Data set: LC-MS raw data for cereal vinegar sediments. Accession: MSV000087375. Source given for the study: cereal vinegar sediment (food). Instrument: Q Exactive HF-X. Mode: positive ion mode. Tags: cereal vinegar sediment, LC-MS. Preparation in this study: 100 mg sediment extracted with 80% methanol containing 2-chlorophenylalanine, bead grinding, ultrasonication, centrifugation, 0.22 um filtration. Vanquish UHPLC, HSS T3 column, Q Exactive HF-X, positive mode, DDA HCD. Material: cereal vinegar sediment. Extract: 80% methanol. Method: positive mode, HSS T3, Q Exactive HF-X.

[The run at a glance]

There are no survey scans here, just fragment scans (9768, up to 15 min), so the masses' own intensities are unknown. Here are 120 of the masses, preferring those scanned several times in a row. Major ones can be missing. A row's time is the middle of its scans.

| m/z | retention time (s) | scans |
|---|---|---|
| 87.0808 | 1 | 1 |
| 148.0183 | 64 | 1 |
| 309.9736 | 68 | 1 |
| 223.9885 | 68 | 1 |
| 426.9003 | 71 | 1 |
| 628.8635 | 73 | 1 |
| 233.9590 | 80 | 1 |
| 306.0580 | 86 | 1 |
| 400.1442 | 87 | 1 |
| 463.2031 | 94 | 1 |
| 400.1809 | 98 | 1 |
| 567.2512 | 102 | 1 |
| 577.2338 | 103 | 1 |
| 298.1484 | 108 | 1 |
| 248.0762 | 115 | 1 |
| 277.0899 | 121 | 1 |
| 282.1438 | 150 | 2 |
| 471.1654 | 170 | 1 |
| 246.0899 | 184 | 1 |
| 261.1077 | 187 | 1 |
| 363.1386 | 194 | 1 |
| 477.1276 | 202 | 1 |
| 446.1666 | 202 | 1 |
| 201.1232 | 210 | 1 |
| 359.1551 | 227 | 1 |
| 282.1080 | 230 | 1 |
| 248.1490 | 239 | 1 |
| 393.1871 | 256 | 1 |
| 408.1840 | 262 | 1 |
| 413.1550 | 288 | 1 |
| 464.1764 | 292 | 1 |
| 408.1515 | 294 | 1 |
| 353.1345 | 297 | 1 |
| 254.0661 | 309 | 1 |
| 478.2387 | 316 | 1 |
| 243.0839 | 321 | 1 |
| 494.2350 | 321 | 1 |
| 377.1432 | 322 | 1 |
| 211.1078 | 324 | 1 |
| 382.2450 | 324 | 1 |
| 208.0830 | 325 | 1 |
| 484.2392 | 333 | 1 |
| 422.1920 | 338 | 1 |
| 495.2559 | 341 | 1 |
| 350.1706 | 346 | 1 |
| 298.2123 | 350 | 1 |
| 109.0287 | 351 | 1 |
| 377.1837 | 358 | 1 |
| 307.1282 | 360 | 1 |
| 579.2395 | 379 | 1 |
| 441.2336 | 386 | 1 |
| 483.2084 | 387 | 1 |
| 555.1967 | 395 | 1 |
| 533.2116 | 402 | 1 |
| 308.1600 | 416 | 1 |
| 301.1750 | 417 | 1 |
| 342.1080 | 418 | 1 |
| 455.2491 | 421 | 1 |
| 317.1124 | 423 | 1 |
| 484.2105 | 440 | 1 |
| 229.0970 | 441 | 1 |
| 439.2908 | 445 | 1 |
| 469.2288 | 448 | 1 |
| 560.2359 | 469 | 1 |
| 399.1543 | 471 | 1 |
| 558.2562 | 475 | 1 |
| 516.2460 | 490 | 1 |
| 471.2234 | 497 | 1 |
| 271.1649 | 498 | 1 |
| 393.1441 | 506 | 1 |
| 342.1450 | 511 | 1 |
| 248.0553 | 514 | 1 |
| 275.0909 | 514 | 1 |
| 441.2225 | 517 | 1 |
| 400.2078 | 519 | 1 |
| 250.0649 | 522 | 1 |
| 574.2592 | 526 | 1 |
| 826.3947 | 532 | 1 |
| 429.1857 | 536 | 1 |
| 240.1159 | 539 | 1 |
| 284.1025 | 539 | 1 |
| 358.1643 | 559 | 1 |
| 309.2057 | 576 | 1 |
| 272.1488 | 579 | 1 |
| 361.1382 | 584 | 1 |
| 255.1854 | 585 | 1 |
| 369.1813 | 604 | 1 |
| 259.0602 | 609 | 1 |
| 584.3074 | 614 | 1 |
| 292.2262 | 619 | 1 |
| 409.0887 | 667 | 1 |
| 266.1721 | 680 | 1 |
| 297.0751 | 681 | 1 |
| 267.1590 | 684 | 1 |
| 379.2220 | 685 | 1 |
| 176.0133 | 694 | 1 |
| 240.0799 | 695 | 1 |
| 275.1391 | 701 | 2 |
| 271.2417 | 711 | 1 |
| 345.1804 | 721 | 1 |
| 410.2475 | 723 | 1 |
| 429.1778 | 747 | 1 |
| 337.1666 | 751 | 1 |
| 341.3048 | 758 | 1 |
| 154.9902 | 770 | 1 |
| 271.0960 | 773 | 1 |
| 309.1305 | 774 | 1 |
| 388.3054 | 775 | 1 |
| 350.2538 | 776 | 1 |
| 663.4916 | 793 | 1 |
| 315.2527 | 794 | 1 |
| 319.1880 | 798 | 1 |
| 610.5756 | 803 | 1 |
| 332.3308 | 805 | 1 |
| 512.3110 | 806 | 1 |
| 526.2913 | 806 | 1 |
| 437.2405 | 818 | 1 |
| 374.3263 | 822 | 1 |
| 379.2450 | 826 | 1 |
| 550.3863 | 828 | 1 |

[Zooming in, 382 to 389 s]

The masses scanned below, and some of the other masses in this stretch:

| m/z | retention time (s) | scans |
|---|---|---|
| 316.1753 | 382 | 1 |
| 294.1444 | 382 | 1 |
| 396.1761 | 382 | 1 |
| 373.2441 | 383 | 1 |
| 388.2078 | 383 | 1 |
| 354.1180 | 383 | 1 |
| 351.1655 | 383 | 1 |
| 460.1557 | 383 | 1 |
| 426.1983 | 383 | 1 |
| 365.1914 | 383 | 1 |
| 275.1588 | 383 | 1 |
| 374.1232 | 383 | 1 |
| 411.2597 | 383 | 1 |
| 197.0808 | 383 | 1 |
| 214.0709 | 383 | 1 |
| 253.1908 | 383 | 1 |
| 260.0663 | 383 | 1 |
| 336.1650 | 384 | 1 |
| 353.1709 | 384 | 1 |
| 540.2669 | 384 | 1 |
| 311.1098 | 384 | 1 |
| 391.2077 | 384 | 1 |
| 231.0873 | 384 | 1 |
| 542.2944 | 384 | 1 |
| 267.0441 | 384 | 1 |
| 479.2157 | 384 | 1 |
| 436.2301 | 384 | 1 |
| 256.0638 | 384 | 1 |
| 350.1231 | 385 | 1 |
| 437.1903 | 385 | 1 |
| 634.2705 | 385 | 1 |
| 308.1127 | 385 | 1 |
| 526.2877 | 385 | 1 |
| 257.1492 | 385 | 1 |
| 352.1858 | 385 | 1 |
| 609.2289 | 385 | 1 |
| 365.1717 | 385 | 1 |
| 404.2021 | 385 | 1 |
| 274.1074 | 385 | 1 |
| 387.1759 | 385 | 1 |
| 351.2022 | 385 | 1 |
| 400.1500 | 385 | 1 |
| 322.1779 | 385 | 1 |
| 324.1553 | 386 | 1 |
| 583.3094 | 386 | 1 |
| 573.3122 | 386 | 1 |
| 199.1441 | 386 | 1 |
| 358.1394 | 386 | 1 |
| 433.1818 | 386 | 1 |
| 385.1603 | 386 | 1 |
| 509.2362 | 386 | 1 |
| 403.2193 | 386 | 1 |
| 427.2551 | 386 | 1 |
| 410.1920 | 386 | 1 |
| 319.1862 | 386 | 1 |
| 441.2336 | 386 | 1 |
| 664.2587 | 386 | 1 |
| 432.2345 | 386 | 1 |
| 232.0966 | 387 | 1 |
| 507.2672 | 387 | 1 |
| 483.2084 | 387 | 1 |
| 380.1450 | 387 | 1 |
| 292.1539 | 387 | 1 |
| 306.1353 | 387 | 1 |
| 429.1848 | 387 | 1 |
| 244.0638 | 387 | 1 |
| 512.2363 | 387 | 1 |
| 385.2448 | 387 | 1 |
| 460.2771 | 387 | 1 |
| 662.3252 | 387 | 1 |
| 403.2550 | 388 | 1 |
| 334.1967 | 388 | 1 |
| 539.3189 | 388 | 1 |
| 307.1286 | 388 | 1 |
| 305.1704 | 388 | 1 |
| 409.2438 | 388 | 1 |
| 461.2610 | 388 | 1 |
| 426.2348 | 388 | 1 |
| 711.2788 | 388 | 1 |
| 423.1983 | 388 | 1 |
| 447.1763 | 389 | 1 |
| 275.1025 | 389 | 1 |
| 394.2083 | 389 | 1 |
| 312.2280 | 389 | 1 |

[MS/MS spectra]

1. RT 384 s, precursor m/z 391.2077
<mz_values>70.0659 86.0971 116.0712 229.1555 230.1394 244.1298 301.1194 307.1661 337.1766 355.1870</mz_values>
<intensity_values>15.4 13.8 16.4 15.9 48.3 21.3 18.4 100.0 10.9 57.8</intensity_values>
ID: Likely formula C17H30N2O8 ([M+H]+, ion C17H31N2O8+). Estimated probability 0.95. Likely class: Carboxylic acids and derivatives.
Possible structures for C17H30N2O8 [M+H]+ (probability):
- CC(C)CC(NCC(=O)C(O)C(O)C(O)CO)C(=O)N1CCCC1C(=O)O (in silico), p=0.15
- none of these, p=0.85
Fragment ions:
- 355.1870 C17H27N2O6+ (2 H2O lost)
- 337.1766 C17H25N2O5+ (3 H2O lost)
- 307.1661 C16H23N2O4+
- 230.1394 C11H20NO4+
- 229.1555 C11H21N2O3+
- 116.0712 C5H10NO2+
- 86.0971 C5H12N+
- 70.0659 C4H8N+

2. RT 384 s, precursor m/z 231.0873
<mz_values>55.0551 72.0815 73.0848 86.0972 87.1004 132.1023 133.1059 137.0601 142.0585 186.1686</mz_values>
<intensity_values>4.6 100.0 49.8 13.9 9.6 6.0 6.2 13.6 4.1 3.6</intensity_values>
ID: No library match. Formula: undetermined. Low-mass fragments fit 72.0815 C4H10N+.

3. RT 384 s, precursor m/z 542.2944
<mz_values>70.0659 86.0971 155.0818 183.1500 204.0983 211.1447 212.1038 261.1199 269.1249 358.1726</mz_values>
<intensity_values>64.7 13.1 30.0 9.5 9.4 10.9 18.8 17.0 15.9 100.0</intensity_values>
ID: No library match. Formula: undetermined. Low-mass fragments fit 155.0818 C7H11N2O2+, 86.0971 C5H12N+, 70.0659 C4H8N+.

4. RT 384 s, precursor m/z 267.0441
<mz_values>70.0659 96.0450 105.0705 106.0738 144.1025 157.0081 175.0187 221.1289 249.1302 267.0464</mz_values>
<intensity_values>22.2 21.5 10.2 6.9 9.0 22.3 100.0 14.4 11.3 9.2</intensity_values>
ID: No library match. Formula: undetermined. Low-mass fragments fit 105.0705 C8H9+, 96.0450 C5H6NO+, 70.0659 C4H8N+.

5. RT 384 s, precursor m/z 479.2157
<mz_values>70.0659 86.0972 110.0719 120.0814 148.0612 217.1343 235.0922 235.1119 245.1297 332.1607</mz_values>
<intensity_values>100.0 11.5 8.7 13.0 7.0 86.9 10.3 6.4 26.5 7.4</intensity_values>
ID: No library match. Formula: undetermined. Low-mass fragments fit 148.0612 C5H10NO4+, 120.0814 C8H10N+, 110.0719 C5H8N3+, 86.0972 C5H12N+, 70.0659 C4H8N+.

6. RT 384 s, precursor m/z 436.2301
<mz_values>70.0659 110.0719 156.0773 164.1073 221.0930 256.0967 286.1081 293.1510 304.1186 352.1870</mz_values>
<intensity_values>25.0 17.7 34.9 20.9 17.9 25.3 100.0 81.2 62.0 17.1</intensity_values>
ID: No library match. Formula: undetermined. Low-mass fragments fit 164.1073 C10H14NO+, 156.0773 C6H10N3O2+, 110.0719 C5H8N3+, 70.0659 C4H8N+.

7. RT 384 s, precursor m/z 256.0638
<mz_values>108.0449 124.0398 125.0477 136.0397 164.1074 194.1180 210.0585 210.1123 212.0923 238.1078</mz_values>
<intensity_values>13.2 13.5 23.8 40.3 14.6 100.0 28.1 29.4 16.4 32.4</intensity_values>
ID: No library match. Formula: undetermined. Mass differences fit CH2O2 to 210.0585. Low-mass fragments fit 164.1074 C10H14NO+, 124.0398 C6H6NO2+, 108.0449 C6H6NO+.

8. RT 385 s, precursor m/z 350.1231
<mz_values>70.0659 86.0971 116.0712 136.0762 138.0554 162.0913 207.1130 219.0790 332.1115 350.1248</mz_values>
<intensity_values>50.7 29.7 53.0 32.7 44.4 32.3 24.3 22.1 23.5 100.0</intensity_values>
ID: Likely formula C17H19NO7 ([M+H]+, ion C17H20NO7+). Estimated probability 0.83.
Fragment ions:
- 350.1248 C17H20NO7+ (precursor)
- 162.0913 C10H12NO+
- 138.0554 C7H8NO2+
- 136.0762 C8H10NO+
- 116.0712 C5H10NO2+
- 86.0971 C5H12N+
- 70.0659 C4H8N+

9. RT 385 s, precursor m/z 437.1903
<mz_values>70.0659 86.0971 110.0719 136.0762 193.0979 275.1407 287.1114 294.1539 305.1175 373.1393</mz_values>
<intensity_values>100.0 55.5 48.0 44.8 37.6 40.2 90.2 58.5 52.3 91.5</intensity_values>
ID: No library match. Formula: undetermined. Low-mass fragments fit 136.0762 C8H10NO+, 110.0719 C5H8N3+, 86.0971 C5H12N+, 70.0659 C4H8N+.

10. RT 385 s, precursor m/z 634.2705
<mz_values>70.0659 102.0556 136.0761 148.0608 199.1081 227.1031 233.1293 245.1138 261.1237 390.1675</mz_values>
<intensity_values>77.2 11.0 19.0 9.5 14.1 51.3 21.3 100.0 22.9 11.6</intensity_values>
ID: Likely formula C29H39N5O11 ([M+H]+, ion C29H40N5O11+). Estimated probability 0.99. Likely class: Polypeptides.
Fragment ions:
- 390.1675 C19H24N3O6+
- 261.1237 C14H17N2O3+
- 245.1138 C10H17N2O5+
- 233.1293 C13H17N2O2+
- 227.1031 C10H15N2O4+
- 199.1081 C9H15N2O3+
- 148.0608 C5H10NO4+
- 136.0761 C8H10NO+
- 102.0556 C4H8NO2+
- 70.0659 C4H8N+

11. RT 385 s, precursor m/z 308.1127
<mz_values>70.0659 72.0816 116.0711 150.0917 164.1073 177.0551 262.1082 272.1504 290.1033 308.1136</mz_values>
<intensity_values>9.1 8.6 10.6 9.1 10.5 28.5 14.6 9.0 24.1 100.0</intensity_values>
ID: The ion is C15H18NO6+. Estimated probability 1.00.
Fragment ions:
- 308.1136 C15H18NO6+ (precursor)
- 290.1033 C15H16NO5+ (H2O lost)
- 262.1082 C14H16NO4+ (CH2O2 lost)
- 177.0551 C10H9O3+
- 164.1073 C10H14NO+
- 150.0917 C9H12NO+
- 116.0711 C5H10NO2+
- 72.0816 C4H10N+
- 70.0659 C4H8N+

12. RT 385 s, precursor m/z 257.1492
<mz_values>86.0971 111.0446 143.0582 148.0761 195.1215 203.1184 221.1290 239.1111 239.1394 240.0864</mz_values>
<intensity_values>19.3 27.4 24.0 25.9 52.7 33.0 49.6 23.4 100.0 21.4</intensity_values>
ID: Likely formula C12H20N2O4 ([M+H]+, ion C12H21N2O4+). Estimated probability 0.84.
Possible structures for C12H20N2O4 [M+H]+ (probability):
- NCCCCC(NCc1ccc(CO)o1)C(=O)O, p=0.18
- none of these, p=0.82
Fragment ions:
- 239.1394 C12H19N2O3+ (H2O lost)
- 221.1290 C12H17N2O2+ (2 H2O lost)
- 203.1184 C12H15N2O+ (3 H2O lost)
- 148.0761 C9H10NO+
- 111.0446 C6H7O2+
- 86.0971 C5H12N+

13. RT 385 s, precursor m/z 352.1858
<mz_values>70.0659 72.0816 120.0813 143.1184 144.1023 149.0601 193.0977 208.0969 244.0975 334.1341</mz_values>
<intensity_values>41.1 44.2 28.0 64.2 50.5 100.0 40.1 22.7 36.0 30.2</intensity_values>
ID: Best ion formula, uncertain: C17H26N3O5+. This scan alone may not settle the call. Estimated probability 0.61.
Fragment ions:
- 244.0975 C14H14NO3+
- 208.0969 C11H14NO3+
- 193.0977 C10H13N2O2+
- 149.0601 C9H9O2+
- 144.1023 C7H14NO2+
- 143.1184 C7H15N2O+
- 120.0813 C8H10N+
- 72.0816 C4H10N+
- 70.0659 C4H8N+

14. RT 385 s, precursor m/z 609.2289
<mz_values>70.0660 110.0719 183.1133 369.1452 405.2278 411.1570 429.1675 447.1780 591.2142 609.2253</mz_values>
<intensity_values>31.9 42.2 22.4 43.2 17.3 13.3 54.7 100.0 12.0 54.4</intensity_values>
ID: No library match. Formula: undetermined. Mass differences fit C6H10O5 to 447.1780, C6H12O6 to 429.1675. Low-mass fragments fit 110.0719 C5H8N3+.

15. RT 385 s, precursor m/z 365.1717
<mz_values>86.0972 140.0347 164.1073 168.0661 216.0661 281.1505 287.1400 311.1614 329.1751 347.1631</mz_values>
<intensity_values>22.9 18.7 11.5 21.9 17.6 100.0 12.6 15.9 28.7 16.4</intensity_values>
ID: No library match. Formula: undetermined. Mass differences fit H2O to 347.1631. Low-mass fragments fit 168.0661 C8H10NO3+, 164.1073 C10H14NO+, 140.0347 C6H6NO3+, 86.0972 C5H12N+.

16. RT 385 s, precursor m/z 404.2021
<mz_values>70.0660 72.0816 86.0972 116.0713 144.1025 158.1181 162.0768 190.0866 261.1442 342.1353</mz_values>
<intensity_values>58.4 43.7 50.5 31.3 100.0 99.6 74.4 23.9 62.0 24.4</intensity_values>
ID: The ion is C17H30N3O8+. This ion alone may not settle the call. Estimated probability 0.93.
Fragment ions:
- 190.0866 C11H12NO2+
- 162.0768 C6H12NO4+
- 158.1181 C8H16NO2+
- 144.1025 C7H14NO2+
- 116.0713 C5H10NO2+
- 86.0972 C5H12N+
- 72.0816 C4H10N+
- 70.0660 C4H8N+

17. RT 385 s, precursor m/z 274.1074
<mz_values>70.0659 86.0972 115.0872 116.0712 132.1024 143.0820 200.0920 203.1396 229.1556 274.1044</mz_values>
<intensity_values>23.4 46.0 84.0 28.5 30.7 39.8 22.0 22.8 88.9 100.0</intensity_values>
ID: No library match. Formula: undetermined. Low-mass fragments fit 143.0820 C6H11N2O2+, 132.1024 C6H14NO2+, 116.0712 C5H10NO2+, 115.0872 C5H11N2O+, 86.0972 C5H12N+, 70.0659 C4H8N+.

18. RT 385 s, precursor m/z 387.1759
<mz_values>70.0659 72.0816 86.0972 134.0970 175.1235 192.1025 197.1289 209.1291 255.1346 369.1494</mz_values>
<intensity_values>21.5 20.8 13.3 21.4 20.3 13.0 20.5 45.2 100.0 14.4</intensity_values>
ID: Likely formula C17H26N2O8 ([M+H]+, ion C17H27N2O8+). Estimated probability 0.95.
Fragment ions:
- 255.1346 C12H19N2O4+
- 209.1291 C11H17N2O2+
- 197.1289 C10H17N2O2+
- 192.1025 C11H14NO2+
- 175.1235 C11H15N2+
- 134.0970 C9H12N+
- 86.0972 C5H12N+
- 72.0816 C4H10N+
- 70.0659 C4H8N+

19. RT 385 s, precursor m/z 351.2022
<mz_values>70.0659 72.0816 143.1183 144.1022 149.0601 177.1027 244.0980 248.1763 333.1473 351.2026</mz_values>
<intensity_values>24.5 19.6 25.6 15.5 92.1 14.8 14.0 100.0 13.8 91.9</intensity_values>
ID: Best ion formula, uncertain: C17H27N4O4+. Estimated probability 0.53.
Fragment ions:
- 351.2026 C17H27N4O4+ (precursor)
- 248.1763 C14H22N3O+
- 244.0980 C14H14NO3+
- 177.1027 C10H13N2O+
- 149.0601 C9H9O2+
- 144.1022 C7H14NO2+
- 143.1183 C7H15N2O+
- 72.0816 C4H10N+
- 70.0659 C4H8N+

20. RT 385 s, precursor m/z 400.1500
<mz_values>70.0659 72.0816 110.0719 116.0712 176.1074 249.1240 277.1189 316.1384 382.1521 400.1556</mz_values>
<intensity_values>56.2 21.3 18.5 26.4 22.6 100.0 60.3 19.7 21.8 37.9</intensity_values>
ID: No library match. Tentative formulas, best first: C20H22N3O6+ 0.73. Top candidate: [M+H]+ of C20H21N3O6. Assuming C20H22N3O6+: fragments: 277.1189 C14H17N2O4+, 249.1240 C13H17N2O3+, 176.1074 C11H14NO+, 116.0712 C5H10NO2+, 110.0719 C5H8N3+, 72.0816 C4H10N+, 70.0659 C4H8N+.

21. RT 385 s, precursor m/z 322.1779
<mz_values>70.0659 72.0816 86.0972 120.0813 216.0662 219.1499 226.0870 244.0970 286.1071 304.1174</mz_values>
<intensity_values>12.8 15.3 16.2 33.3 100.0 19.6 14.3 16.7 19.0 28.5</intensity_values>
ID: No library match. Formula: undetermined. Low-mass fragments fit 120.0813 C8H10N+, 86.0972 C5H12N+, 72.0816 C4H10N+, 70.0659 C4H8N+.

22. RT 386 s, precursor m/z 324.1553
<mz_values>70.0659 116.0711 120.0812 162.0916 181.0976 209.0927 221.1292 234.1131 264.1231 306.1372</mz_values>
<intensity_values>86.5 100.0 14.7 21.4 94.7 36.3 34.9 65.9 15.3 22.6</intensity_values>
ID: Likely formula C15H21N3O5 ([M+H]+, ion C15H22N3O5+). Estimated probability 0.96.
Fragment ions:
- 234.1131 C13H16NO3+ (C2H6N2O2 lost)
- 221.1292 C12H17N2O2+
- 209.0927 C10H13N2O3+
- 181.0976 C9H13N2O2+
- 162.0916 C10H12NO+
- 120.0812 C8H10N+
- 116.0711 C5H10NO2+
- 70.0659 C4H8N+

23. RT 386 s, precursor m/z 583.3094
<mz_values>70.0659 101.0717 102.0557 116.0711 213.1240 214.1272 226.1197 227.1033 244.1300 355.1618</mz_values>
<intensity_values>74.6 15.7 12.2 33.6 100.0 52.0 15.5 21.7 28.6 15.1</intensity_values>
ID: Likely formula C26H42N6O9 ([M+H]+, ion C26H43N6O9+). Estimated probability 1.00.
Fragment ions:
- 355.1618 C15H23N4O6+
- 244.1300 C10H18N3O4+
- 227.1033 C10H15N2O4+
- 226.1197 C10H16N3O3+
- 213.1240 C10H17N2O3+
- 116.0711 C5H10NO2+
- 102.0557 C4H8NO2+
- 101.0717 C4H9N2O+
- 70.0659 C4H8N+

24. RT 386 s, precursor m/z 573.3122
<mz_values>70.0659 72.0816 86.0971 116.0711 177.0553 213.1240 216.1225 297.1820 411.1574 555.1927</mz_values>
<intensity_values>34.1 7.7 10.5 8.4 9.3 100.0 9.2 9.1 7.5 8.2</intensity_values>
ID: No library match. Tentative formulas, best first: C26H45N4O10+ 0.16. Low-mass fragments fit 116.0711 C5H10NO2+, 86.0971 C5H12N+, 72.0816 C4H10N+, 70.0659 C4H8N+.

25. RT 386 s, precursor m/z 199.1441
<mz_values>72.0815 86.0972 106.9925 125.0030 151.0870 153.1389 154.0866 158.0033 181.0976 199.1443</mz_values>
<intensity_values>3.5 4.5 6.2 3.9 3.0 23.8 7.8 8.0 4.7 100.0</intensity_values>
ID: Likely formula C10H18N2O2 ([M+H]+, ion C10H19N2O2+). Estimated probability 0.74.
Fragment ions:
- 199.1443 C10H19N2O2+ (precursor)
- 154.0866 C8H12NO2+ (C2H7N lost)
- 153.1389 C9H17N2+ (CH2O2 lost)
- 151.0870 C8H11N2O+
- 86.0972 C5H12N+
- 72.0815 C4H10N+

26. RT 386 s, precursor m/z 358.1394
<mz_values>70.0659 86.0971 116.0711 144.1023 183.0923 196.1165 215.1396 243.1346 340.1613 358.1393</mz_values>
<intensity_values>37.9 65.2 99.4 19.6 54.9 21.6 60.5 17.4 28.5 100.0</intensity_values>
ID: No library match. Formula: undetermined. Low-mass fragments fit 144.1023 C7H14NO2+, 116.0711 C5H10NO2+, 86.0971 C5H12N+, 70.0659 C4H8N+.

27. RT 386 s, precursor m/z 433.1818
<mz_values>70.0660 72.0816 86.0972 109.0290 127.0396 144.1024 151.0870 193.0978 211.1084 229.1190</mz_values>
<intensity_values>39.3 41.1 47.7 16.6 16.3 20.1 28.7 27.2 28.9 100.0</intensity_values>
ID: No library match. Tentative formulas, best first: C18H29N2O10+ 0.28. Low-mass fragments fit 151.0870 C8H11N2O+, 144.1024 C7H14NO2+, 127.0396 C6H7O3+, 109.0290 C6H5O2+, 86.0972 C5H12N+, 72.0816 C4H10N+, 70.0660 C4H8N+.

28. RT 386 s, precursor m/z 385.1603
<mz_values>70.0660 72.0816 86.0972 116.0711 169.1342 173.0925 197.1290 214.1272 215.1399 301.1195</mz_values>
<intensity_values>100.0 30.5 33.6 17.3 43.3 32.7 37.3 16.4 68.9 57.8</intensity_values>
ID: Best ion formula, uncertain: C17H25N2O8+. This ion alone may not settle the call. Estimated probability 0.71.
Fragment ions:
- 301.1195 C16H17N2O4+
- 215.1399 C10H19N2O3+
- 197.1290 C10H17N2O2+
- 173.0925 C7H13N2O3+
- 169.1342 C9H17N2O+
- 116.0711 C5H10NO2+
- 86.0972 C5H12N+
- 72.0816 C4H10N+
- 70.0660 C4H8N+

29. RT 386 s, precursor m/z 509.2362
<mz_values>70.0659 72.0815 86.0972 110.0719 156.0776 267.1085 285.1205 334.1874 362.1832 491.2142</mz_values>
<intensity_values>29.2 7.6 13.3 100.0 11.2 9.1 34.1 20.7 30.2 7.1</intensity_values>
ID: Likely formula C22H32N6O8 ([M+H]+, ion C22H33N6O8+). Estimated probability 0.97. Likely class: Polypeptides.
Fragment ions:
- 334.1874 C15H28NO7+
- 285.1205 C11H17N4O5+
- 267.1085 C10H19O8+
- 156.0776 C6H10N3O2+
- 110.0719 C5H8N3+
- 86.0972 C5H12N+
- 72.0815 C4H10N+
- 70.0659 C4H8N+

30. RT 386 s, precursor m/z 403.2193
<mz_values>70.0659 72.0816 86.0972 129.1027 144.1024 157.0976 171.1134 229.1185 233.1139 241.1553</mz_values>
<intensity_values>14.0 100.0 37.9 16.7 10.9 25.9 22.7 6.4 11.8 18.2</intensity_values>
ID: Likely formula C17H30N4O7 ([M+H]+, ion C17H31N4O7+). This scan alone may not settle the call. Estimated probability 0.80.
Fragment ions:
- 241.1553 C12H21N2O3+
- 233.1139 C9H17N2O5+
- 229.1185 C10H17N2O4+
- 171.1134 C8H15N2O2+
- 157.0976 C7H13N2O2+
- 144.1024 C7H14NO2+
- 129.1027 C6H13N2O+
- 86.0972 C5H12N+
- 72.0816 C4H10N+
- 70.0659 C4H8N+

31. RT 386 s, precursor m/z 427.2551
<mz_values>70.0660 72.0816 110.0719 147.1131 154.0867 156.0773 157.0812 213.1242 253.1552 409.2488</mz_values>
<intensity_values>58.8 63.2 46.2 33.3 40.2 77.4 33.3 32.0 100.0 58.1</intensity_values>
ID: Best ion formula, uncertain: C20H35N4O6+. Estimated probability 0.56.
Fragment ions:
- 253.1552 C13H21N2O3+
- 213.1242 C10H17N2O3+
- 156.0773 C6H10N3O2+
- 154.0867 C8H12NO2+
- 147.1131 C6H15N2O2+
- 110.0719 C5H8N3+
- 72.0816 C4H10N+
- 70.0660 C4H8N+

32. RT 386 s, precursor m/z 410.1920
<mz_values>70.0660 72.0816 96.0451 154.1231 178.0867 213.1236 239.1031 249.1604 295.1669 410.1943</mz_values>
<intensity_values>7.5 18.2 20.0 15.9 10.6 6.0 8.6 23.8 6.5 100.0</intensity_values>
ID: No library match. Tentative formulas, best first: C19H28N3O7+ 0.53. Top candidate: [M+H]+ of C19H27N3O7. Assuming C19H28N3O7+: assigned ions: 295.1669 C15H23N2O4+, 249.1604 C14H21N2O2+, 239.1031 C11H15N2O4+, 213.1236 C10H17N2O3+, 178.0867 C10H12NO2+, 154.1231 C9H16NO+, 96.0451 C5H6NO+, 72.0816 C4H10N+, 70.0660 C4H8N+.

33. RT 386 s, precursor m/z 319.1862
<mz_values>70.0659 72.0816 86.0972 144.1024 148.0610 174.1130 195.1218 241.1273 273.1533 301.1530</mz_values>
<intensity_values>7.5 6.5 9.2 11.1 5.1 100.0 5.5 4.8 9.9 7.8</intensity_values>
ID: Best ion formula, uncertain: C14H27N2O6+. Estimated probability 0.68.
Fragment ions:
- 174.1130 C8H16NO3+
- 148.0610 C5H10NO4+
- 144.1024 C7H14NO2+
- 86.0972 C5H12N+
- 72.0816 C4H10N+
- 70.0659 C4H8N+

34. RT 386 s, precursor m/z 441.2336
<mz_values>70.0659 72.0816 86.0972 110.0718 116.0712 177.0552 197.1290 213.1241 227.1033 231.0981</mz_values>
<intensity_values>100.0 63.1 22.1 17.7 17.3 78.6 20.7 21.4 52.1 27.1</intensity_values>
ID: Likely formula C20H32N4O7 ([M+H]+, ion C20H33N4O7+). Estimated probability 1.00.
Fragment ions:
- 231.0981 C9H15N2O5+
- 227.1033 C10H15N2O4+
- 213.1241 C10H17N2O3+
- 197.1290 C10H17N2O2+
- 177.0552 C10H9O3+
- 116.0712 C5H10NO2+
- 110.0718 C5H8N3+
- 86.0972 C5H12N+
- 72.0816 C4H10N+
- 70.0659 C4H8N+

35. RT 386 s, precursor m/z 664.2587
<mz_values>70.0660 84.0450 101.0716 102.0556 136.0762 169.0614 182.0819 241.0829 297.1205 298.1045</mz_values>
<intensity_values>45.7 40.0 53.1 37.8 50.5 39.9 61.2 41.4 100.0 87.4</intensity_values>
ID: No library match. Formula: undetermined. Low-mass fragments fit 169.0614 C7H9N2O3+, 136.0762 C8H10NO+, 102.0556 C4H8NO2+, 101.0716 C4H9N2O+, 84.0450 C4H6NO+, 70.0660 C4H8N+.

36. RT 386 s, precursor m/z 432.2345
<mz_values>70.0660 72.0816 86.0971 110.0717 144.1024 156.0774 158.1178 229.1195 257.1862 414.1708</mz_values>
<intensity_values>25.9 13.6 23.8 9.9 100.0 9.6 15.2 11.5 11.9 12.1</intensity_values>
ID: Likely formula C19H33N3O8 ([M+H]+, ion C19H34N3O8+). Estimated probability 0.72.
Fragment ions:
- 257.1862 C13H25N2O3+
- 229.1195 C10H17N2O4+
- 158.1178 C8H16NO2+
- 156.0774 C6H10N3O2+
- 144.1024 C7H14NO2+
- 110.0717 C5H8N3+
- 86.0971 C5H12N+
- 72.0816 C4H10N+
- 70.0660 C4H8N+

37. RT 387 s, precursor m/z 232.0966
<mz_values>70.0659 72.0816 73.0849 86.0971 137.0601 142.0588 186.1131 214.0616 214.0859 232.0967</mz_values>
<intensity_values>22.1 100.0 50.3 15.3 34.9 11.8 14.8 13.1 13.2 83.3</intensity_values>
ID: Best ion formula, uncertain: C13H14NO3+.

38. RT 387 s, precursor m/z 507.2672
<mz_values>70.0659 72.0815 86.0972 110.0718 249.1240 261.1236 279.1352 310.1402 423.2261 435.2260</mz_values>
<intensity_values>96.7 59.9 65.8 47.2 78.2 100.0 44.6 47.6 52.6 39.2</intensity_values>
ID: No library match. Formula: undetermined. Low-mass fragments fit 110.0718 C5H8N3+, 86.0972 C5H12N+, 72.0815 C4H10N+, 70.0659 C4H8N+.

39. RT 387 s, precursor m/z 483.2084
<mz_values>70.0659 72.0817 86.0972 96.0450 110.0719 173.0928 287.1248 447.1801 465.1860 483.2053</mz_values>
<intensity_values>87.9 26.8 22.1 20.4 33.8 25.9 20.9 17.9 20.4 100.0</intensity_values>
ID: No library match. Formula: undetermined. Low-mass fragments fit 173.0928 C7H13N2O3+, 110.0719 C5H8N3+, 96.0450 C5H6NO+, 86.0972 C5H12N+, 70.0659 C4H8N+.

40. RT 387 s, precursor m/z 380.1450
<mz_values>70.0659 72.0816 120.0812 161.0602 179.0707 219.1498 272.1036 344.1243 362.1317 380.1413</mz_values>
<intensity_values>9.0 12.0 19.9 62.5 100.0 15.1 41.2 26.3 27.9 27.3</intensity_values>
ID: Best ion formula, uncertain: C17H22N3O7+. Estimated probability 0.51.
Fragment ions:
- 272.1036 C14H14N3O3+
- 219.1498 C13H19N2O+
- 179.0707 C10H11O3+
- 161.0602 C10H9O2+
- 120.0812 C8H10N+
- 72.0816 C4H10N+
- 70.0659 C4H8N+

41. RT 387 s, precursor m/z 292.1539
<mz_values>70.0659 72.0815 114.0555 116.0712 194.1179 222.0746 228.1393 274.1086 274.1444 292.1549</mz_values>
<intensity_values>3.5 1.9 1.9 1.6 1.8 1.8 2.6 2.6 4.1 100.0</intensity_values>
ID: Best ion formula, uncertain: C16H22NO4+. Estimated probability 0.80.
Fragment ions:
- 292.1549 C16H22NO4+ (precursor)
- 274.1444 C16H20NO3+ (H2O lost)
- 228.1393 C15H18NO+ (CH2O2 + H2O lost)
- 194.1179 C11H16NO2+ (C5H6O2 lost)
- 116.0712 C5H10NO2+
- 114.0555 C5H8NO2+
- 72.0815 C4H10N+
- 70.0659 C4H8N+

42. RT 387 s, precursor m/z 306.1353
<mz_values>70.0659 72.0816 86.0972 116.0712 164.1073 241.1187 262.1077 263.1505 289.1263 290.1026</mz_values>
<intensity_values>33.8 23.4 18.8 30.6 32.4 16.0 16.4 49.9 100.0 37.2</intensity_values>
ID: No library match. Formula: undetermined. Low-mass fragments fit 164.1073 C10H14NO+, 116.0712 C5H10NO2+, 86.0972 C5H12N+, 72.0816 C4H10N+, 70.0659 C4H8N+.

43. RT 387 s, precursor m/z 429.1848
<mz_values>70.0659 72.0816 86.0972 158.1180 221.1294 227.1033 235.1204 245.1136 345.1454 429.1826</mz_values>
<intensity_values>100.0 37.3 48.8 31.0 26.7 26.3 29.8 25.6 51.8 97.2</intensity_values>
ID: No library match. Formula: undetermined. Low-mass fragments fit 158.1180 C8H16NO2+, 86.0972 C5H12N+, 72.0816 C4H10N+, 70.0659 C4H8N+.

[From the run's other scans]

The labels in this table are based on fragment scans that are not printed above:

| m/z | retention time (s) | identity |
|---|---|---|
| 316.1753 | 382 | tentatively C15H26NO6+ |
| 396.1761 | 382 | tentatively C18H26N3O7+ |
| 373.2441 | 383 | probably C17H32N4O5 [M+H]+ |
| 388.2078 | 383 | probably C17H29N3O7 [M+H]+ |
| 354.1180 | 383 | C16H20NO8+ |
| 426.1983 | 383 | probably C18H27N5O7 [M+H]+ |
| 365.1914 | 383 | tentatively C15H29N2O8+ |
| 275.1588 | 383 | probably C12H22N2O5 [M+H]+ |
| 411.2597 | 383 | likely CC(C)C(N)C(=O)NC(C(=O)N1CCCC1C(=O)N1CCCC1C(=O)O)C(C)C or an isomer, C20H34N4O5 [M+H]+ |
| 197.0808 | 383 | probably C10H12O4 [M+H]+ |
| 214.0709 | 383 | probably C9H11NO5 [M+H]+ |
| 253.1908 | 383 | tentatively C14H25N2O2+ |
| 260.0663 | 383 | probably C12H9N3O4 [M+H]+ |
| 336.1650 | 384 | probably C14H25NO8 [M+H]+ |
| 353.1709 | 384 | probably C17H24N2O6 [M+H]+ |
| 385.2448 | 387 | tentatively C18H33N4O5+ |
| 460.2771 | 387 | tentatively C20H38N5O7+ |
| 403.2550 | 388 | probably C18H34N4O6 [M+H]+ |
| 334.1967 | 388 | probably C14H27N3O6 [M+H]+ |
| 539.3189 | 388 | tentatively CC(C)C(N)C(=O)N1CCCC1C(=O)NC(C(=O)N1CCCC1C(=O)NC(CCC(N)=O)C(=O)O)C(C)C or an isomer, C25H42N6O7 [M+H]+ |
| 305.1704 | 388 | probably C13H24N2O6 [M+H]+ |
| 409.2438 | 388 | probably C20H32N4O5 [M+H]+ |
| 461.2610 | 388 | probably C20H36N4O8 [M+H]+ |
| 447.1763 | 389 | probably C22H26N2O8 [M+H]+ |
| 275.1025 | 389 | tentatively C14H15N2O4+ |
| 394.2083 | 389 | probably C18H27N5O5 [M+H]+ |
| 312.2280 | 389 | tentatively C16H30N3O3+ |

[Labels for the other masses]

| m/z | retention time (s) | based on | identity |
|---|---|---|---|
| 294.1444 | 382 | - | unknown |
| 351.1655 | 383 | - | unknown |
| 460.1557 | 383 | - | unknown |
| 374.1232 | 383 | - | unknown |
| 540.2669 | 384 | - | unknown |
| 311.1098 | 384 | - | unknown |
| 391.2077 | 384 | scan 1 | probably C17H30N2O8 [M+H]+ |
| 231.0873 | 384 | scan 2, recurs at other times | unknown (perhaps background, or a peak's tail) |
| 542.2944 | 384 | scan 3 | unknown |
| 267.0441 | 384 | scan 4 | unknown |
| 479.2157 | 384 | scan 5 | unknown |
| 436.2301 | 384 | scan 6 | unknown |
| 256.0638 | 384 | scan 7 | unknown |
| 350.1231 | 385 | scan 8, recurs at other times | probably C17H19NO7 [M+H]+ (perhaps background, or a peak's tail) |
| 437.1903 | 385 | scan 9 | unknown |
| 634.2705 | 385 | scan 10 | probably C29H39N5O11 [M+H]+ |
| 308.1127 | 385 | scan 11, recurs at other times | C15H18NO6+ (perhaps background, or a peak's tail) |
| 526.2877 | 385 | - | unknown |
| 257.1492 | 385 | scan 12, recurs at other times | probably C12H20N2O4 [M+H]+ (perhaps background, or a peak's tail) |
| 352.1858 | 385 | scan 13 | tentatively C17H26N3O5+ |
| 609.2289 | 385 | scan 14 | unknown |
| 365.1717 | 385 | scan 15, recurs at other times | unknown (perhaps background, or a peak's tail) |
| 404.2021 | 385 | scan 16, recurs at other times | probably C17H30N3O8+ (perhaps background, or a peak's tail) |
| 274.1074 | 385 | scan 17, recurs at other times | unknown (perhaps background, or a peak's tail) |
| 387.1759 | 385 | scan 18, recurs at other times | probably C17H26N2O8 [M+H]+ (perhaps background, or a peak's tail) |
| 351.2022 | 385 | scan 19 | tentatively C17H27N4O4+ |
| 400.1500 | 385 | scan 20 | unknown |
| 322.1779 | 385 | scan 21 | unknown |
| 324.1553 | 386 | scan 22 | probably C15H21N3O5 [M+H]+ |
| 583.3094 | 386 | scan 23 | probably C26H42N6O9 [M+H]+ |
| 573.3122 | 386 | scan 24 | unknown |
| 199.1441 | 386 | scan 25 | probably C10H18N2O2 [M+H]+ |
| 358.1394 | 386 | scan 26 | unknown |
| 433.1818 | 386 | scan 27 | unknown |
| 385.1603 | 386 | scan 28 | tentatively C17H25N2O8+ |
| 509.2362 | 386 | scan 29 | probably C22H32N6O8 [M+H]+ |
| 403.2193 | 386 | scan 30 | probably C17H30N4O7 [M+H]+ |
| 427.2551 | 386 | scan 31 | tentatively C20H35N4O6+ |
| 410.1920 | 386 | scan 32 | unknown |
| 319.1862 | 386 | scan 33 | tentatively C14H27N2O6+ |
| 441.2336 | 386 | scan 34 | probably C20H32N4O7 [M+H]+ |
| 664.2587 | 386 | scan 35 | unknown |
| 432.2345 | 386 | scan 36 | probably C19H33N3O8 [M+H]+ |
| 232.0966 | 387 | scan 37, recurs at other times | tentatively C13H14NO3+ (perhaps background, or a peak's tail) |
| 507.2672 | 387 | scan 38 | unknown |
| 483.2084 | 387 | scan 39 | unknown |
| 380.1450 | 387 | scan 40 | tentatively C17H22N3O7+ |
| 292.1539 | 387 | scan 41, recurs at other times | tentatively C16H22NO4+ (perhaps background, or a peak's tail) |
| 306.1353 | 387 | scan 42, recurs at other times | unknown (perhaps background, or a peak's tail) |
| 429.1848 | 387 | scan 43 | unknown |
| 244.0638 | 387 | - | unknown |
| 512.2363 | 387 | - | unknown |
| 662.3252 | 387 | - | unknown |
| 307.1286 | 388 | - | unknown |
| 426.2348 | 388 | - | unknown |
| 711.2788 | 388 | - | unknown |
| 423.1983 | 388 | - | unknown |